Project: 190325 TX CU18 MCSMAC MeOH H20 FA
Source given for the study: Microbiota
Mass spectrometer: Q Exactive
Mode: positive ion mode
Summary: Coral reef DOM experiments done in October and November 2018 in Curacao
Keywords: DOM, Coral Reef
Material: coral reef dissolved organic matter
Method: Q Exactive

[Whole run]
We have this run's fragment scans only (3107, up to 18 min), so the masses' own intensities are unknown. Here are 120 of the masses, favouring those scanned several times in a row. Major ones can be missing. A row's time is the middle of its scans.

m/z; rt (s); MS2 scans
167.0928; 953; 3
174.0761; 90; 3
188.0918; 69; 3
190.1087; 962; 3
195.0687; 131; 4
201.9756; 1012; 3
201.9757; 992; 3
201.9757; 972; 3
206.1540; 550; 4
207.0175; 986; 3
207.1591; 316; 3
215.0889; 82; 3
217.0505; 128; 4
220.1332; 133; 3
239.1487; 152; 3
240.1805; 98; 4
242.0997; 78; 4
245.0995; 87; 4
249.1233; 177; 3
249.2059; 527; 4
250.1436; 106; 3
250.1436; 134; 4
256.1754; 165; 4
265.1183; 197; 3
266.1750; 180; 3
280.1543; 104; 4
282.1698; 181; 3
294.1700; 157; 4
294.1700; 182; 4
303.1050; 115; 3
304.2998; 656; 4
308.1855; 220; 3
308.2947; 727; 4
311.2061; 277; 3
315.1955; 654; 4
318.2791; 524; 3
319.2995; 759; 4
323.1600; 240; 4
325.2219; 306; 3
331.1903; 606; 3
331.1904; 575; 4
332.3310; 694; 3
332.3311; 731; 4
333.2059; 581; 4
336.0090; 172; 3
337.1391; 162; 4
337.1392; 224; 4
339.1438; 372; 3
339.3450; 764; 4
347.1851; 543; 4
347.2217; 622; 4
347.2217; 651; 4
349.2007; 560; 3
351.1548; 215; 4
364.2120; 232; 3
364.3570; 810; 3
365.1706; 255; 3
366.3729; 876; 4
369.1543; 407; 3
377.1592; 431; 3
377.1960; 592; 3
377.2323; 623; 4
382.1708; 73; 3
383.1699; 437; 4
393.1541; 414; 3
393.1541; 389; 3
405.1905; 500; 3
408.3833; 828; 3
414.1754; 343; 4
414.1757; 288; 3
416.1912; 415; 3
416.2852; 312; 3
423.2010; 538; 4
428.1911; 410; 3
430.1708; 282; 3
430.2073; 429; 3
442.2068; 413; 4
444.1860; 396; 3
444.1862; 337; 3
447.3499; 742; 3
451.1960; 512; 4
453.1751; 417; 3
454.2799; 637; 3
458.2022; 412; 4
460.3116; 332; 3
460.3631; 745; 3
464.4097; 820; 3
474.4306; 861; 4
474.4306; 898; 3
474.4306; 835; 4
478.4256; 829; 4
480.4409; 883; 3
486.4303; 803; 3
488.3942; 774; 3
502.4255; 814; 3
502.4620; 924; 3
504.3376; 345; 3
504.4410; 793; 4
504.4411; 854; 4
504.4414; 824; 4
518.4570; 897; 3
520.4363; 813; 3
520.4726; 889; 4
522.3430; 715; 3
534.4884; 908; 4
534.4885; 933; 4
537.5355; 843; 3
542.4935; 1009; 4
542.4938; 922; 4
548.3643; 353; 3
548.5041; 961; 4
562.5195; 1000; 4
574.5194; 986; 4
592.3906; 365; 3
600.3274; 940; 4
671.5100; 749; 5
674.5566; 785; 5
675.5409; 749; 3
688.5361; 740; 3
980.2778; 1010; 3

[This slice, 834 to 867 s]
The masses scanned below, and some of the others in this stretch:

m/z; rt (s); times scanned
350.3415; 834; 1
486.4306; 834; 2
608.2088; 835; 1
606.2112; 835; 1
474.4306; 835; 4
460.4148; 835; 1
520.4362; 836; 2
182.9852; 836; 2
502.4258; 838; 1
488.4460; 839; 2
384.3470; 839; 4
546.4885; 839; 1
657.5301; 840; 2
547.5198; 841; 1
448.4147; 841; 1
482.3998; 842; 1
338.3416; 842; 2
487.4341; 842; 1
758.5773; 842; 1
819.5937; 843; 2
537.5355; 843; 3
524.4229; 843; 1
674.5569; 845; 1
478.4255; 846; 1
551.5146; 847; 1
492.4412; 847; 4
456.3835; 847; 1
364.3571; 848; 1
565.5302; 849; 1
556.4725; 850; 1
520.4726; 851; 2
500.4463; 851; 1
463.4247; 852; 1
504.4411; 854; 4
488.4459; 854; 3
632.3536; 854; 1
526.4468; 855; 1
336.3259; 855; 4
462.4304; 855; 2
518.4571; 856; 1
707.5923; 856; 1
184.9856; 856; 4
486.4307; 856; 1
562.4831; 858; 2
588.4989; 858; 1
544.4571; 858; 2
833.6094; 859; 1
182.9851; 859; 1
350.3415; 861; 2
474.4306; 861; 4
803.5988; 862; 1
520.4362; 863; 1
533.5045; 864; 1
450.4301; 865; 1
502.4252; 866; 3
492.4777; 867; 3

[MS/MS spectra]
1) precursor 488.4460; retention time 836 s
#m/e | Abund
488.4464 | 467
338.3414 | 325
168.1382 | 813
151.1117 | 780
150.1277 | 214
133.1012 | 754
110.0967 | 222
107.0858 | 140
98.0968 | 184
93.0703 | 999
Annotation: Ion formula C32H58NO2+; adduct and structure open. Estimated probability 0.93.
Assigned peaks:
  93.0703 C7H9+
  98.0968 C6H12N+
  107.0858 C8H11+
  110.0967 C7H12N+
  133.1012 C10H13+
  150.1277 C10H16N+
  151.1117 C10H15O+
  168.1382 C10H18NO+
  488.4464 precursor

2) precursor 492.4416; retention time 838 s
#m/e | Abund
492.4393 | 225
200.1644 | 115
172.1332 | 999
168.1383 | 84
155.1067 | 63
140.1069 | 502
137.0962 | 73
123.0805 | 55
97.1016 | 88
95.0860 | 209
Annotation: Ion formula C31H58NO3+; adduct and structure open. Estimated probability 0.96.
Assigned peaks:
  95.0860 C7H11+
  97.1016 C7H13+
  123.0805 C8H11O+
  137.0962 C9H13O+
  140.1069 C8H14NO+
  155.1067 C9H15O2+
  168.1383 C10H18NO+
  172.1332 C9H18NO2+
  200.1644 C11H22NO2+
  492.4393 precursor

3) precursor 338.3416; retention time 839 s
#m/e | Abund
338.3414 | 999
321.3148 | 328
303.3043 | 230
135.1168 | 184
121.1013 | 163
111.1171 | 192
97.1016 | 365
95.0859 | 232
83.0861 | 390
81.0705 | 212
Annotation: Ion formula C22H44NO+; adduct and structure open. Estimated probability 1.00.
Assigned peaks:
  81.0705 C6H9+
  83.0861 C6H11+
  95.0859 C7H11+
  97.1016 C7H13+
  111.1171 C8H15+
  121.1013 C9H13+
  135.1168 C10H15+
  338.3414 precursor

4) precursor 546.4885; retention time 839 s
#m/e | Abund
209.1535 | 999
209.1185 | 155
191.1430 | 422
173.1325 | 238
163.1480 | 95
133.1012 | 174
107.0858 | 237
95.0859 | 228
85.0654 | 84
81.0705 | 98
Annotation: Candidate ion formulas, none certain: C35H64NO3+, score 0.82. The first would be C35H63NO3 as [M+H]+. Under C35H64NO3+: assigned product ions: 209.1535 C13H21O2+, 209.1185 C12H17O3+, 191.1430 C13H19O+, 173.1325 C13H17+, 163.1480 C12H19+, 133.1012 C10H13+, 107.0858 C8H11+, 95.0859 C7H11+, 85.0654 C5H9O+, 81.0705 C6H9+. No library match.

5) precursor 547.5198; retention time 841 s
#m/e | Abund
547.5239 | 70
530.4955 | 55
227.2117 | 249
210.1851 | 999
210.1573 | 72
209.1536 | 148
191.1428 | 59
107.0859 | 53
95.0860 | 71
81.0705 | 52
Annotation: Level 4: C35H67N2O2+.
Assigned peaks:
  81.0705 C6H9+
  95.0860 C7H11+
  107.0859 C8H11+
  191.1428 C13H19O+
  209.1536 C13H21O2+
  210.1851 C13H24NO+
  227.2117 C13H27N2O+
  530.4955 C35H64NO2+ (NH3 lost)
  547.5239 precursor

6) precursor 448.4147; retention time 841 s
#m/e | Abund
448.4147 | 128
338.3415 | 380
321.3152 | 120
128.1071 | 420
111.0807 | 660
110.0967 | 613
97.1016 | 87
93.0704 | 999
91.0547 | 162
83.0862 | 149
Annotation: Ion formula C29H54NO2+; adduct and structure open. Estimated probability 0.97.
Assigned peaks:
  83.0862 C6H11+
  91.0547 C7H7+
  93.0704 C7H9+
  97.1016 C7H13+
  110.0967 C7H12N+
  111.0807 C7H11O+
  128.1071 C7H14NO+
  321.3152 C22H41O+
  338.3415 C22H44NO+
  448.4147 precursor

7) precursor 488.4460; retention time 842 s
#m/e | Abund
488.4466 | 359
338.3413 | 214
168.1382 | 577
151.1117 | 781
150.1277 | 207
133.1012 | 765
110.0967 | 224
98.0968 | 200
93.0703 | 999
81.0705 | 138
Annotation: Ion formula C32H58NO2+; adduct and structure open. Estimated probability 0.93.
Assigned peaks:
  81.0705 C6H9+
  93.0703 C7H9+
  98.0968 C6H12N+
  110.0967 C7H12N+
  133.1012 C10H13+
  150.1277 C10H16N+
  151.1117 C10H15O+
  168.1382 C10H18NO+
  488.4466 precursor

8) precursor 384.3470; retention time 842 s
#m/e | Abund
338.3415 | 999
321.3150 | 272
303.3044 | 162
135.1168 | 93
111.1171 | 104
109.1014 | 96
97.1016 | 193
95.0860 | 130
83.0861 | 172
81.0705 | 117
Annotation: Ion formula C23H46NO3+; adduct and structure open. Estimated probability 1.00.
Assigned peaks:
  81.0705 C6H9+
  83.0861 C6H11+
  95.0860 C7H11+
  97.1016 C7H13+
  109.1014 C8H13+
  111.1171 C8H15+
  135.1168 C10H15+
  303.3044 C22H39+
  321.3150 C22H41O+ (CH5NO2 lost)

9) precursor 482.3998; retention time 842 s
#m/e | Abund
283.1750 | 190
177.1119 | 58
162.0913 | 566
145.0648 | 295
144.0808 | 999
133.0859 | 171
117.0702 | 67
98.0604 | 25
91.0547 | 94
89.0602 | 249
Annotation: Low-mass fragments fit 162.0913 C10H12NO+, 145.0648 C10H9O+, 144.0808 C10H10N+, 133.0859 C6H13O3+, 117.0702 C9H9+, 91.0547 C7H7+, 89.0602 C4H9O2+. No formula scored well. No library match.

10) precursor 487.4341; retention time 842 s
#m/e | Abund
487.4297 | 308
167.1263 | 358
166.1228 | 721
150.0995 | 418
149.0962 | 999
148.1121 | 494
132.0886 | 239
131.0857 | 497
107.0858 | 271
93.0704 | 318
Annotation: Tentative composition C32H56NO2+. What was isolated is the M+1 isotope of that ion. Estimated probability 0.79.

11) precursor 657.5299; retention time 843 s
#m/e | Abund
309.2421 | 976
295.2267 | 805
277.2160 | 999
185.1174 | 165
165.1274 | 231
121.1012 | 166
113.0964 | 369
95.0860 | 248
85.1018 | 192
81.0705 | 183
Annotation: Tentative composition C38H73O8+. Estimated probability 0.57.
Assigned peaks:
  81.0705 C6H9+
  85.1018 C6H13+
  95.0860 C7H11+
  113.0964 C7H13O+
  121.1012 C9H13+
  165.1274 C11H17O+
  185.1174 C10H17O3+
  277.2160 C18H29O2+
  295.2267 C18H31O3+

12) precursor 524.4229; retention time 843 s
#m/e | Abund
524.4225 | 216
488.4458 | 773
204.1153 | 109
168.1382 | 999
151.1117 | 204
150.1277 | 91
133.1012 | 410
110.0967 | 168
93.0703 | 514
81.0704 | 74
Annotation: Low-mass fragments fit 168.1382 C10H18NO+, 151.1117 C10H15O+, 150.1277 C10H16N+, 133.1012 C10H13+, 110.0967 C7H12N+, 93.0703 C7H9+, 81.0704 C6H9+. No formula scored well. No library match.

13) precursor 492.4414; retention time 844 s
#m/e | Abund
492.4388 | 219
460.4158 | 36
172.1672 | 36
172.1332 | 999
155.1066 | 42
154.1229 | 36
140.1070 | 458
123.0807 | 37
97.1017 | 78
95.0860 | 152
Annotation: Ion formula C31H58NO3+; adduct and structure open. Estimated probability 0.96.
Assigned peaks:
  95.0860 C7H11+
  97.1017 C7H13+
  140.1070 C8H14NO+
  155.1066 C9H15O2+
  172.1332 C9H18NO2+
  492.4388 precursor

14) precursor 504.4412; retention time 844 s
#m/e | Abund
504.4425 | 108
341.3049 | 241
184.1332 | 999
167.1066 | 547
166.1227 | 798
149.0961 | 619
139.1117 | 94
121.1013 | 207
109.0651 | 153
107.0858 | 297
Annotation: Ion formula C32H58NO3+; adduct and structure open. Estimated probability 0.98.
Assigned peaks:
  107.0858 C8H11+
  109.0651 C7H9O+
  121.1013 C9H13+
  139.1117 C9H15O+
  149.0961 C10H13O+
  166.1227 C10H16NO+
  167.1066 C10H15O2+
  184.1332 C10H18NO2+
  341.3049 C21H41O3+
  504.4425 precursor

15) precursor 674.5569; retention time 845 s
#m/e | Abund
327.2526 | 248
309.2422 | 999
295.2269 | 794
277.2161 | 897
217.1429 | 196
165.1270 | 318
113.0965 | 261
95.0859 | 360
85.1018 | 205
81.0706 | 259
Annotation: C38H76NO8+; most likely C38H72O8 as [M+NH4]+. No structure assigned. Estimated probability 0.95.
Assigned peaks:
  81.0706 C6H9+
  85.1018 C6H13+
  95.0859 C7H11+
  113.0965 C7H13O+
  165.1270 C11H17O+
  277.2161 C18H29O2+
  295.2269 C18H31O3+
  309.2422 C19H33O3+

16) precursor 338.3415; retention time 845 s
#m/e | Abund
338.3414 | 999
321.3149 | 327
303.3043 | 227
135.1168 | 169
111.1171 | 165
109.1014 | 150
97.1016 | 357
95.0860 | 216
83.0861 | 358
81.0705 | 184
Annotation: FA 22:1 amide, C22H43NO, [M+H]+ (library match).
Assigned peaks:
  81.0705 C6H9+
  83.0861 C6H11+
  95.0860 C7H11+
  97.1016 C7H13+
  109.1014 C8H13+
  111.1171 C8H15+
  135.1168 C10H15+
  338.3414 precursor

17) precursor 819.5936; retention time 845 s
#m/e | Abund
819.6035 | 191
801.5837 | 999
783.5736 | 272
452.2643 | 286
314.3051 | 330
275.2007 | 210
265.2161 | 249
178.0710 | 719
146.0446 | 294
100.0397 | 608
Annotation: Neutral losses: H2O to 801.5837, 2 H2O to 783.5736. Low-mass fragments fit 100.0397 C4H6NO2+. No formula scored well. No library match.

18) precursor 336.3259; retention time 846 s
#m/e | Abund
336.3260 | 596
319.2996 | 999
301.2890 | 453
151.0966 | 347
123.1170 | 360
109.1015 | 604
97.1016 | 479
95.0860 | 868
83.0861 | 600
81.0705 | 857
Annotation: C22H42NO+; most likely C22H41NO as [M+H]+. No structure assigned. Estimated probability 0.95.
Assigned peaks:
  81.0705 C6H9+
  83.0861 C6H11+
  95.0860 C7H11+
  97.1016 C7H13+
  109.1015 C8H13+
  123.1170 C9H15+
  301.2890 C22H37+ (H2O + NH3 lost)
  319.2996 C22H39O+ (NH3 lost)
  336.3260 precursor

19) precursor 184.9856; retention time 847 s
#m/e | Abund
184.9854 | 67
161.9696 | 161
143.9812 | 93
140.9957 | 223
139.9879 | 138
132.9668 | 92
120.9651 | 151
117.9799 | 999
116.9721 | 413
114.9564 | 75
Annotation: Likely inorganic or metal-containing ion. Estimated probability 0.80.

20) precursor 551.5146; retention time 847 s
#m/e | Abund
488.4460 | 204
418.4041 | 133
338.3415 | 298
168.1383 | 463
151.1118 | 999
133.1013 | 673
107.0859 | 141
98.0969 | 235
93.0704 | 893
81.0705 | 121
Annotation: Candidate ion formulas, none certain: C34H67N2O3+, score 0.76. The first would be C34H66N2O3 as [M+H]+. Under C34H67N2O3+: fragment formulas: 488.4460 C32H58NO2+, 418.4041 C28H52NO+, 168.1383 C10H18NO+, 151.1118 C10H15O+, 133.1013 C10H13+, 107.0859 C8H11+, 98.0969 C6H12N+, 93.0704 C7H9+, 81.0705 C6H9+. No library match.

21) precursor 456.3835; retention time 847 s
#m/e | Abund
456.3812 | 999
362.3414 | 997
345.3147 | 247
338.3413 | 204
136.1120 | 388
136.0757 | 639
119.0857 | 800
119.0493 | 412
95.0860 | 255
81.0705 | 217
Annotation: Low-mass fragments fit 136.1120 C9H14N+, 136.0757 C8H10NO+, 119.0857 C9H11+, 95.0860 C7H11+, 81.0705 C6H9+. No formula scored well. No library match.

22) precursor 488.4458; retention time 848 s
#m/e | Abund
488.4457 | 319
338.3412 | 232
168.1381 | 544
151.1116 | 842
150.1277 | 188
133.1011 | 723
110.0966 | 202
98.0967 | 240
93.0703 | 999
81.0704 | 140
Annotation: Ion formula C32H58NO2+; adduct and structure open. Estimated probability 0.93.
Assigned peaks:
  81.0704 C6H9+
  93.0703 C7H9+
  98.0967 C6H12N+
  110.0966 C7H12N+
  133.1011 C10H13+
  150.1277 C10H16N+
  151.1116 C10H15O+
  168.1381 C10H18NO+
  488.4457 precursor

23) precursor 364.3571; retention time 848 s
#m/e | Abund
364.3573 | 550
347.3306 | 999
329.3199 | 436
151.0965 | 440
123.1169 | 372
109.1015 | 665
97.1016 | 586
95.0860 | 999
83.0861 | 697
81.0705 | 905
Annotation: Ion formula C24H46NO+; adduct and structure open. Estimated probability 1.00.
Assigned peaks:
  81.0705 C6H9+
  83.0861 C6H11+
  95.0860 C7H11+
  97.1016 C7H13+
  109.1015 C8H13+
  123.1169 C9H15+
  364.3573 precursor

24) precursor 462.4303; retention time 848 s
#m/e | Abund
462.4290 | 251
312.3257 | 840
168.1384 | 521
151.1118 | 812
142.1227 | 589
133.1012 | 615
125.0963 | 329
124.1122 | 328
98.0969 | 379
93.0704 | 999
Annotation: Tentative composition C30H56NO2+. Estimated probability 0.63.
Assigned peaks:
  93.0704 C7H9+
  98.0969 C6H12N+
  124.1122 C8H14N+
  125.0963 C8H13O+
  133.1012 C10H13+
  142.1227 C8H16NO+
  151.1118 C10H15O+
  168.1384 C10H18NO+
  462.4290 precursor

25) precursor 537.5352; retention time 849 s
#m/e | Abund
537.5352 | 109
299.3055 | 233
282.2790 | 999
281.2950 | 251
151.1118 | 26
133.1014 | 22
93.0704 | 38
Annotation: Likely N-[2-(hexadecanoylamino)ethyl]hexadecanamide, CCCCCCCCCCCCCCCC(=O)NCCNC(=O)CCCCCCCCCCCCCCC or a close isomer (C34H68N2O2, [M+H]+). Estimated probability 0.72.
Assigned peaks:
  281.2950 C18H37N2+
  282.2790 C18H36NO+
  299.3055 C18H39N2O+
  537.5352 precursor

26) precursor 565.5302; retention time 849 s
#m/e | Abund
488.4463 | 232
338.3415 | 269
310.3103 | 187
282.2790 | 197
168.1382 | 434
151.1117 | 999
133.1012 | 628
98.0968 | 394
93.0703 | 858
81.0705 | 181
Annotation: Candidate ion formulas, none certain: C35H69N2O3+, score 0.78. The first would be C35H68N2O3 as [M+H]+. Under C35H69N2O3+: fragments: 488.4463 C32H58NO2+, 338.3415 C22H44NO+, 310.3103 C20H40NO+, 282.2790 C18H36NO+, 168.1382 C10H18NO+, 151.1117 C10H15O+, 133.1012 C10H13+, 98.0968 C6H12N+, 93.0703 C7H9+, 81.0705 C6H9+. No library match.

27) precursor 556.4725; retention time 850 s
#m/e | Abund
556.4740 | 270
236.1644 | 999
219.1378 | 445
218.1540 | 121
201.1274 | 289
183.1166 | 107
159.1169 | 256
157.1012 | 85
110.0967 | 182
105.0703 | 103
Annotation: Tentative composition C36H62NO3+. Estimated probability 0.67.
Assigned peaks:
  105.0703 C8H9+
  110.0967 C7H12N+
  157.1012 C12H13+
  159.1169 C12H15+
  183.1166 C14H15+
  201.1274 C14H17O+
  218.1540 C14H20NO+
  219.1378 C14H19O2+
  236.1644 C14H22NO2+
  556.4740 precursor

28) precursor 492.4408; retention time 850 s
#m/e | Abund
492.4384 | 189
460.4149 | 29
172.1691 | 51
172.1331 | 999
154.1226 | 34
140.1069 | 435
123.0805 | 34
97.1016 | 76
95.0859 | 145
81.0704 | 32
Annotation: Ion formula C31H58NO3+; adduct and structure open. Estimated probability 0.96.
Assigned peaks:
  95.0859 C7H11+
  97.1016 C7H13+
  140.1069 C8H14NO+
  172.1331 C9H18NO2+
  172.1691 C10H22NO+
  492.4384 precursor

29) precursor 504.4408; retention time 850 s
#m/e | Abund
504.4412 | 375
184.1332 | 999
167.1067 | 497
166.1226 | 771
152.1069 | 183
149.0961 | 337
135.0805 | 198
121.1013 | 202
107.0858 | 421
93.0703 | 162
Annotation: Ion formula C32H58NO3+; adduct and structure open. Estimated probability 0.97.
Assigned peaks:
  93.0703 C7H9+
  107.0858 C8H11+
  121.1013 C9H13+
  135.0805 C9H11O+
  149.0961 C10H13O+
  152.1069 C9H14NO+
  166.1226 C10H16NO+
  167.1067 C10H15O2+
  184.1332 C10H18NO2+
  504.4412 precursor

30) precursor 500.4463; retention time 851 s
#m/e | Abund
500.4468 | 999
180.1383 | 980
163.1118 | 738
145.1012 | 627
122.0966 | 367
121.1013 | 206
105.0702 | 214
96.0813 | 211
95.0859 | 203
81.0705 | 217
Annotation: Tentative composition C33H58NO2+. Estimated probability 0.82.
Assigned peaks:
  81.0705 C6H9+
  95.0859 C7H11+
  96.0813 C6H10N+
  105.0702 C8H9+
  121.1013 C9H13+
  122.0966 C8H12N+
  145.1012 C11H13+
  163.1118 C11H15O+
  180.1383 C11H18NO+
  500.4468 precursor

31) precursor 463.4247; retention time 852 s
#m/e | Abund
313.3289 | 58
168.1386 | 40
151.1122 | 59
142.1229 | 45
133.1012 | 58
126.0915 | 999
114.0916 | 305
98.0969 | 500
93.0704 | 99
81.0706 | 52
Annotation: Low-mass fragments fit 151.1122 C10H15O+, 133.1012 C10H13+, 126.0915 C7H12NO+, 114.0916 C6H12NO+, 98.0969 C6H12N+, 93.0704 C7H9+. Candidate ion formulas, none certain: C29H55N2O2+, score 0.23. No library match.

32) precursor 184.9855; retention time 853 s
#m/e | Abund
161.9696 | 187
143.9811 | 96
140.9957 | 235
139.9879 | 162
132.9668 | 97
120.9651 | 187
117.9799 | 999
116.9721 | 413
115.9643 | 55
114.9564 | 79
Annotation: Likely inorganic or metal-containing ion. Estimated probability 0.80.

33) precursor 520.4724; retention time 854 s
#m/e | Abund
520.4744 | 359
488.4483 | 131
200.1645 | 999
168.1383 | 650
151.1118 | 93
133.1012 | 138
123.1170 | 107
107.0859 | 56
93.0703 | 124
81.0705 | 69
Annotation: Tentative composition C33H62NO3+. Estimated probability 0.84.
Assigned peaks:
  81.0705 C6H9+
  93.0703 C7H9+
  107.0859 C8H11+
  123.1170 C9H15+
  133.1012 C10H13+
  151.1118 C10H15O+
  168.1383 C10H18NO+
  200.1645 C11H22NO2+
  488.4483 C32H58NO2+ (CH4O lost)
  520.4744 precursor

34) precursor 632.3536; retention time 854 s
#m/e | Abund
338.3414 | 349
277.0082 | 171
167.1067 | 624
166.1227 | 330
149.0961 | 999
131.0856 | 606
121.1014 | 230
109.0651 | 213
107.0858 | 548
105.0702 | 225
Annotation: Low-mass fragments fit 166.1227 C10H16NO+, 149.0961 C10H13O+, 131.0856 C10H11+, 121.1014 C9H13+, 109.0651 C7H9O+, 107.0858 C8H11+, 105.0702 C8H9+. No formula scored well. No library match.

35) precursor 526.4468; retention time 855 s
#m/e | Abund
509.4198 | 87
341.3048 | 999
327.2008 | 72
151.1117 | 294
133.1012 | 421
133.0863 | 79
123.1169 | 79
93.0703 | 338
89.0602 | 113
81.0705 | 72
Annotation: C31H60NO5+; most likely C31H56O5 as [M+NH4]+. No structure assigned. Estimated probability 0.98.
Assigned peaks:
  81.0705 C6H9+
  93.0703 C7H9+
  123.1169 C9H15+
  133.1012 C10H13+
  151.1117 C10H15O+
  341.3048 C21H41O3+
  509.4198 C31H57O5+ (NH3 lost)

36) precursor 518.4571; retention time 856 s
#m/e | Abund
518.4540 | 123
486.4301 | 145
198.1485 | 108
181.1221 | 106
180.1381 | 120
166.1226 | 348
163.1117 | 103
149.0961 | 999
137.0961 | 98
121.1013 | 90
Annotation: Ion formula C33H60NO3+; adduct and structure open. Estimated probability 0.91.
Assigned peaks:
  121.1013 C9H13+
  137.0961 C9H13O+
  149.0961 C10H13O+
  163.1117 C11H15O+
  166.1226 C10H16NO+
  180.1381 C11H18NO+
  181.1221 C11H17O2+
  198.1485 C11H20NO2+
  518.4540 precursor

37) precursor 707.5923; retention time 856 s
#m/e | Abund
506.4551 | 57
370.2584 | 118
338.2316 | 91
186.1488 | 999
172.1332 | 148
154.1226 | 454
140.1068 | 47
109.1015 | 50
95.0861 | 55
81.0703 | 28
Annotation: Low-mass fragments fit 172.1332 C9H18NO2+, 154.1226 C9H16NO+, 95.0861 C7H11+. No formula scored well. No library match.

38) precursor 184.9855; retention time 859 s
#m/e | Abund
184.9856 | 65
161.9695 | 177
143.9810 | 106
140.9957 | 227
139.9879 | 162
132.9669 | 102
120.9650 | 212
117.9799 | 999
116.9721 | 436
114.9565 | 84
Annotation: Likely inorganic or metal-containing ion. Estimated probability 0.80.

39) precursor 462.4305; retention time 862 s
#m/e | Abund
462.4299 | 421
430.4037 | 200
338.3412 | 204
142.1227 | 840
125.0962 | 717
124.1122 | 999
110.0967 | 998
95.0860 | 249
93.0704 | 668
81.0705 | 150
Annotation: Ion formula C30H56NO2+; adduct and structure open. Estimated probability 0.94.
Assigned peaks:
  81.0705 C6H9+
  93.0704 C7H9+
  95.0860 C7H11+
  110.0967 C7H12N+
  124.1122 C8H14N+
  125.0962 C8H13O+
  142.1227 C8H16NO+
  462.4299 precursor

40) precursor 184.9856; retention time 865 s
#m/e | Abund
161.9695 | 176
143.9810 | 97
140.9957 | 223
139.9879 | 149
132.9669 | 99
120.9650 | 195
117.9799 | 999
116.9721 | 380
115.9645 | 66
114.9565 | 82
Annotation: Likely inorganic or metal-containing ion. Estimated probability 0.80.

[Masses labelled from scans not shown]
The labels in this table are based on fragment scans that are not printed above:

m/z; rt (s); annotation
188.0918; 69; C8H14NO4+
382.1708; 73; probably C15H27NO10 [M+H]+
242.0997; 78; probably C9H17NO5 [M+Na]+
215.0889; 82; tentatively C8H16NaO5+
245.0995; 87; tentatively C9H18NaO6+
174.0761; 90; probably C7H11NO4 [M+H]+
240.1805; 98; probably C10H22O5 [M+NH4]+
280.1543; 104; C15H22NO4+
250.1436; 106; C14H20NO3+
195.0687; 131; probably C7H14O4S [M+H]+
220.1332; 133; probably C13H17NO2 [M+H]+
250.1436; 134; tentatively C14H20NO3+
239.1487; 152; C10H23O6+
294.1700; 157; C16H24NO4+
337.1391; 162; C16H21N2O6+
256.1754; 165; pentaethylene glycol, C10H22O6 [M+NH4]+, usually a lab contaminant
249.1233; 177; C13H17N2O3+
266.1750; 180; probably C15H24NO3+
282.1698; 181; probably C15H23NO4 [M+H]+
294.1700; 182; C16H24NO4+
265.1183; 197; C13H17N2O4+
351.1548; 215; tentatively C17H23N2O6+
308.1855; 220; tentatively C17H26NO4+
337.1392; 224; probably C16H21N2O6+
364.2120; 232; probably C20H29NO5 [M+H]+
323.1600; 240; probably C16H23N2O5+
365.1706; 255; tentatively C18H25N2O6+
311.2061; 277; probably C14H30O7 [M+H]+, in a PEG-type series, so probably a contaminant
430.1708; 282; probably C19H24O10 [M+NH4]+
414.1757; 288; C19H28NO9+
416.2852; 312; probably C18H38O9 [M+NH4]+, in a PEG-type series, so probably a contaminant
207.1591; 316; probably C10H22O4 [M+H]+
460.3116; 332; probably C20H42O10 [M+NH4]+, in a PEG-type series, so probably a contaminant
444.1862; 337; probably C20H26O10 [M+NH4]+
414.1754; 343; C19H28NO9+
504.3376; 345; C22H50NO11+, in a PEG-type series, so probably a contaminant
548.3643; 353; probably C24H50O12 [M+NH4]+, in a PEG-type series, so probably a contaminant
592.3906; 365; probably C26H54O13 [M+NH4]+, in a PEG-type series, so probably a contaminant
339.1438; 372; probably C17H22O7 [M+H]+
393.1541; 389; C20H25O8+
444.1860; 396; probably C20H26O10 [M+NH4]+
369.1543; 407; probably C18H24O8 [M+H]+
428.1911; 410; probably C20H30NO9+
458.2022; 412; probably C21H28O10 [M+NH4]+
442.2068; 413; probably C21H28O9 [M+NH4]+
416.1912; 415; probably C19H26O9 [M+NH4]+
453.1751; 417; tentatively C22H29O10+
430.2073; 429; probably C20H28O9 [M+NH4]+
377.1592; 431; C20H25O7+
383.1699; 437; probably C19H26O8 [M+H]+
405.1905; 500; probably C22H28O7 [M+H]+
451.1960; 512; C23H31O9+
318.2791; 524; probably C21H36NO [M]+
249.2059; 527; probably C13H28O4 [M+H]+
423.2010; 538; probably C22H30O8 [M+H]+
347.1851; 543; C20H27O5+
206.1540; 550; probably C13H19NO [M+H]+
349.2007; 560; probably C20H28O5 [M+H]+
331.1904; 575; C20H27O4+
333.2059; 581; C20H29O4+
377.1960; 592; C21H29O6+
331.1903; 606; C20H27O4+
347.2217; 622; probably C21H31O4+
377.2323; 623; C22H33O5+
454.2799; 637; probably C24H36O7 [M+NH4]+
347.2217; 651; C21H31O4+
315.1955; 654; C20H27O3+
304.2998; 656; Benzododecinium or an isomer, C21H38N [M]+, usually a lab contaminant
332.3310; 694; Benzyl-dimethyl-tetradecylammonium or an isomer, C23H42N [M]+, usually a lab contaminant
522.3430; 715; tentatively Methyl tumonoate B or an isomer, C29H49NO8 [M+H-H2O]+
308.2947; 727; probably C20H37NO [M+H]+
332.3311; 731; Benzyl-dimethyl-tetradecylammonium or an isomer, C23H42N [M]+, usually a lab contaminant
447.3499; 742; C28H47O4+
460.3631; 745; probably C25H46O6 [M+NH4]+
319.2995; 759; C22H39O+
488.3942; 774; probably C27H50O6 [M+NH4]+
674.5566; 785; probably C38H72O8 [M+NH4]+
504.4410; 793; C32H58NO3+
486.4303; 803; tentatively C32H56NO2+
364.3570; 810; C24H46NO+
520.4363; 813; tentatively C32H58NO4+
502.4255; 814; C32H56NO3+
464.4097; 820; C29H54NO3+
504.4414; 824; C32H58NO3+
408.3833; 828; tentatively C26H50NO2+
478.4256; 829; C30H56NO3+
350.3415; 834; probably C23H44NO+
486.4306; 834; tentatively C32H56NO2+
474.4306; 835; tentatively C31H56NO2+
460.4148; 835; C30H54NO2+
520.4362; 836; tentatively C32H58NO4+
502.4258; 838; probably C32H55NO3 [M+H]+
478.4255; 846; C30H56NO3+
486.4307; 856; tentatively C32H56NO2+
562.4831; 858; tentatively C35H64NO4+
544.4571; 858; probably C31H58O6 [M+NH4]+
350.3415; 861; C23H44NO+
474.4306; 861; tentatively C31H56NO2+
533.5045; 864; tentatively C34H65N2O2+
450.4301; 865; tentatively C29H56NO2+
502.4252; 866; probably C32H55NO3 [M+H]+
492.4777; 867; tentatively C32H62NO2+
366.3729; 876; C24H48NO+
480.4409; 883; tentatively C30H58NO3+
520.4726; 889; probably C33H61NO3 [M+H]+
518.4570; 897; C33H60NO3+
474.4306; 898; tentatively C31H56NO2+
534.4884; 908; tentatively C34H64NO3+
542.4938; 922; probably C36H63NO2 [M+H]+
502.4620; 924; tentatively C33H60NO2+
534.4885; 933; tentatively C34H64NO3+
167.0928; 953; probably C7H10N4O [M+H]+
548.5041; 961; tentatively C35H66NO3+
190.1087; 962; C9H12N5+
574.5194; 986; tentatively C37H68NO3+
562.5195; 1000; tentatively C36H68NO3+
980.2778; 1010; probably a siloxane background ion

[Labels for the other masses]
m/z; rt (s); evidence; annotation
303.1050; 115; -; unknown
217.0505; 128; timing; probably [M+Na]+ of the molecule that gives 195.0687 (C7H14O4S)
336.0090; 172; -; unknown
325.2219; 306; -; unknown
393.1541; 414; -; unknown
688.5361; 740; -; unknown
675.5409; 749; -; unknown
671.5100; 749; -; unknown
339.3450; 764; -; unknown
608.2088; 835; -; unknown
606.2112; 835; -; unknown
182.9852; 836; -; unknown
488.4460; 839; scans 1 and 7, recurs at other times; C32H58NO2+ (perhaps background, or a peak's tail)
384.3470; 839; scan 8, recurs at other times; C23H46NO3+ (perhaps background, or a peak's tail)
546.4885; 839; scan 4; unknown
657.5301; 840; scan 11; tentatively C38H73O8+
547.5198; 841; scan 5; C35H67N2O2+
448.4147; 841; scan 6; C29H54NO2+
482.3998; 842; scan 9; unknown
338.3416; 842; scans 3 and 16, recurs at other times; putatively FA 22:1 amide, C22H43NO [M+H]+, usually a lab contaminant (perhaps background, or a peak's tail)
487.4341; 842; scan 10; perhaps an isotope peak of C32H56NO2+
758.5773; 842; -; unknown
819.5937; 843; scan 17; unknown
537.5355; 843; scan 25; likely N-[2-(hexadecanoylamino)ethyl]hexadecanamide or an isomer, C34H68N2O2 [M+H]+, usually a lab contaminant
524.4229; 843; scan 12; unknown
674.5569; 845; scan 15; probably C38H72O8 [M+NH4]+
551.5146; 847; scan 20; unknown
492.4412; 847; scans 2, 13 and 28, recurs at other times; C31H58NO3+ (perhaps background, or a peak's tail)
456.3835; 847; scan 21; unknown
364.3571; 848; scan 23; C24H46NO+
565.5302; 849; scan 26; unknown
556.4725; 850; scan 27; tentatively C36H62NO3+
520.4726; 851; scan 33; tentatively C33H62NO3+
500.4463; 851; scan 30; tentatively C33H58NO2+
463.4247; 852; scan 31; unknown
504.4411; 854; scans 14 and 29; C32H58NO3+
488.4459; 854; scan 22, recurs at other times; C32H58NO2+ (perhaps background, or a peak's tail)
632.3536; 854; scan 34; unknown
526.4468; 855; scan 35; probably C31H56O5 [M+NH4]+
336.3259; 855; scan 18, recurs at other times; probably C22H41NO [M+H]+ (perhaps background, or a peak's tail)
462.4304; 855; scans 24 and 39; tentatively C30H56NO2+
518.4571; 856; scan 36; C33H60NO3+
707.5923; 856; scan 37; unknown
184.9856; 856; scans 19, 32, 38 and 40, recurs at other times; probably an inorganic or metal-containing ion (perhaps background, or a peak's tail)
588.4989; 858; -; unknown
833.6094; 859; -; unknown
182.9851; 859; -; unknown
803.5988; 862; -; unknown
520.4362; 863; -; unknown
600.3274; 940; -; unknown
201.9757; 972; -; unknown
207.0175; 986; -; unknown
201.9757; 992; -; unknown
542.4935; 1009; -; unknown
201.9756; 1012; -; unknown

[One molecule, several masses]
- At 131 s, 2 masses probably come from one molecule, C7H14O4S: 195.0687 [M+H]+ and 217.0505 [M+Na]+.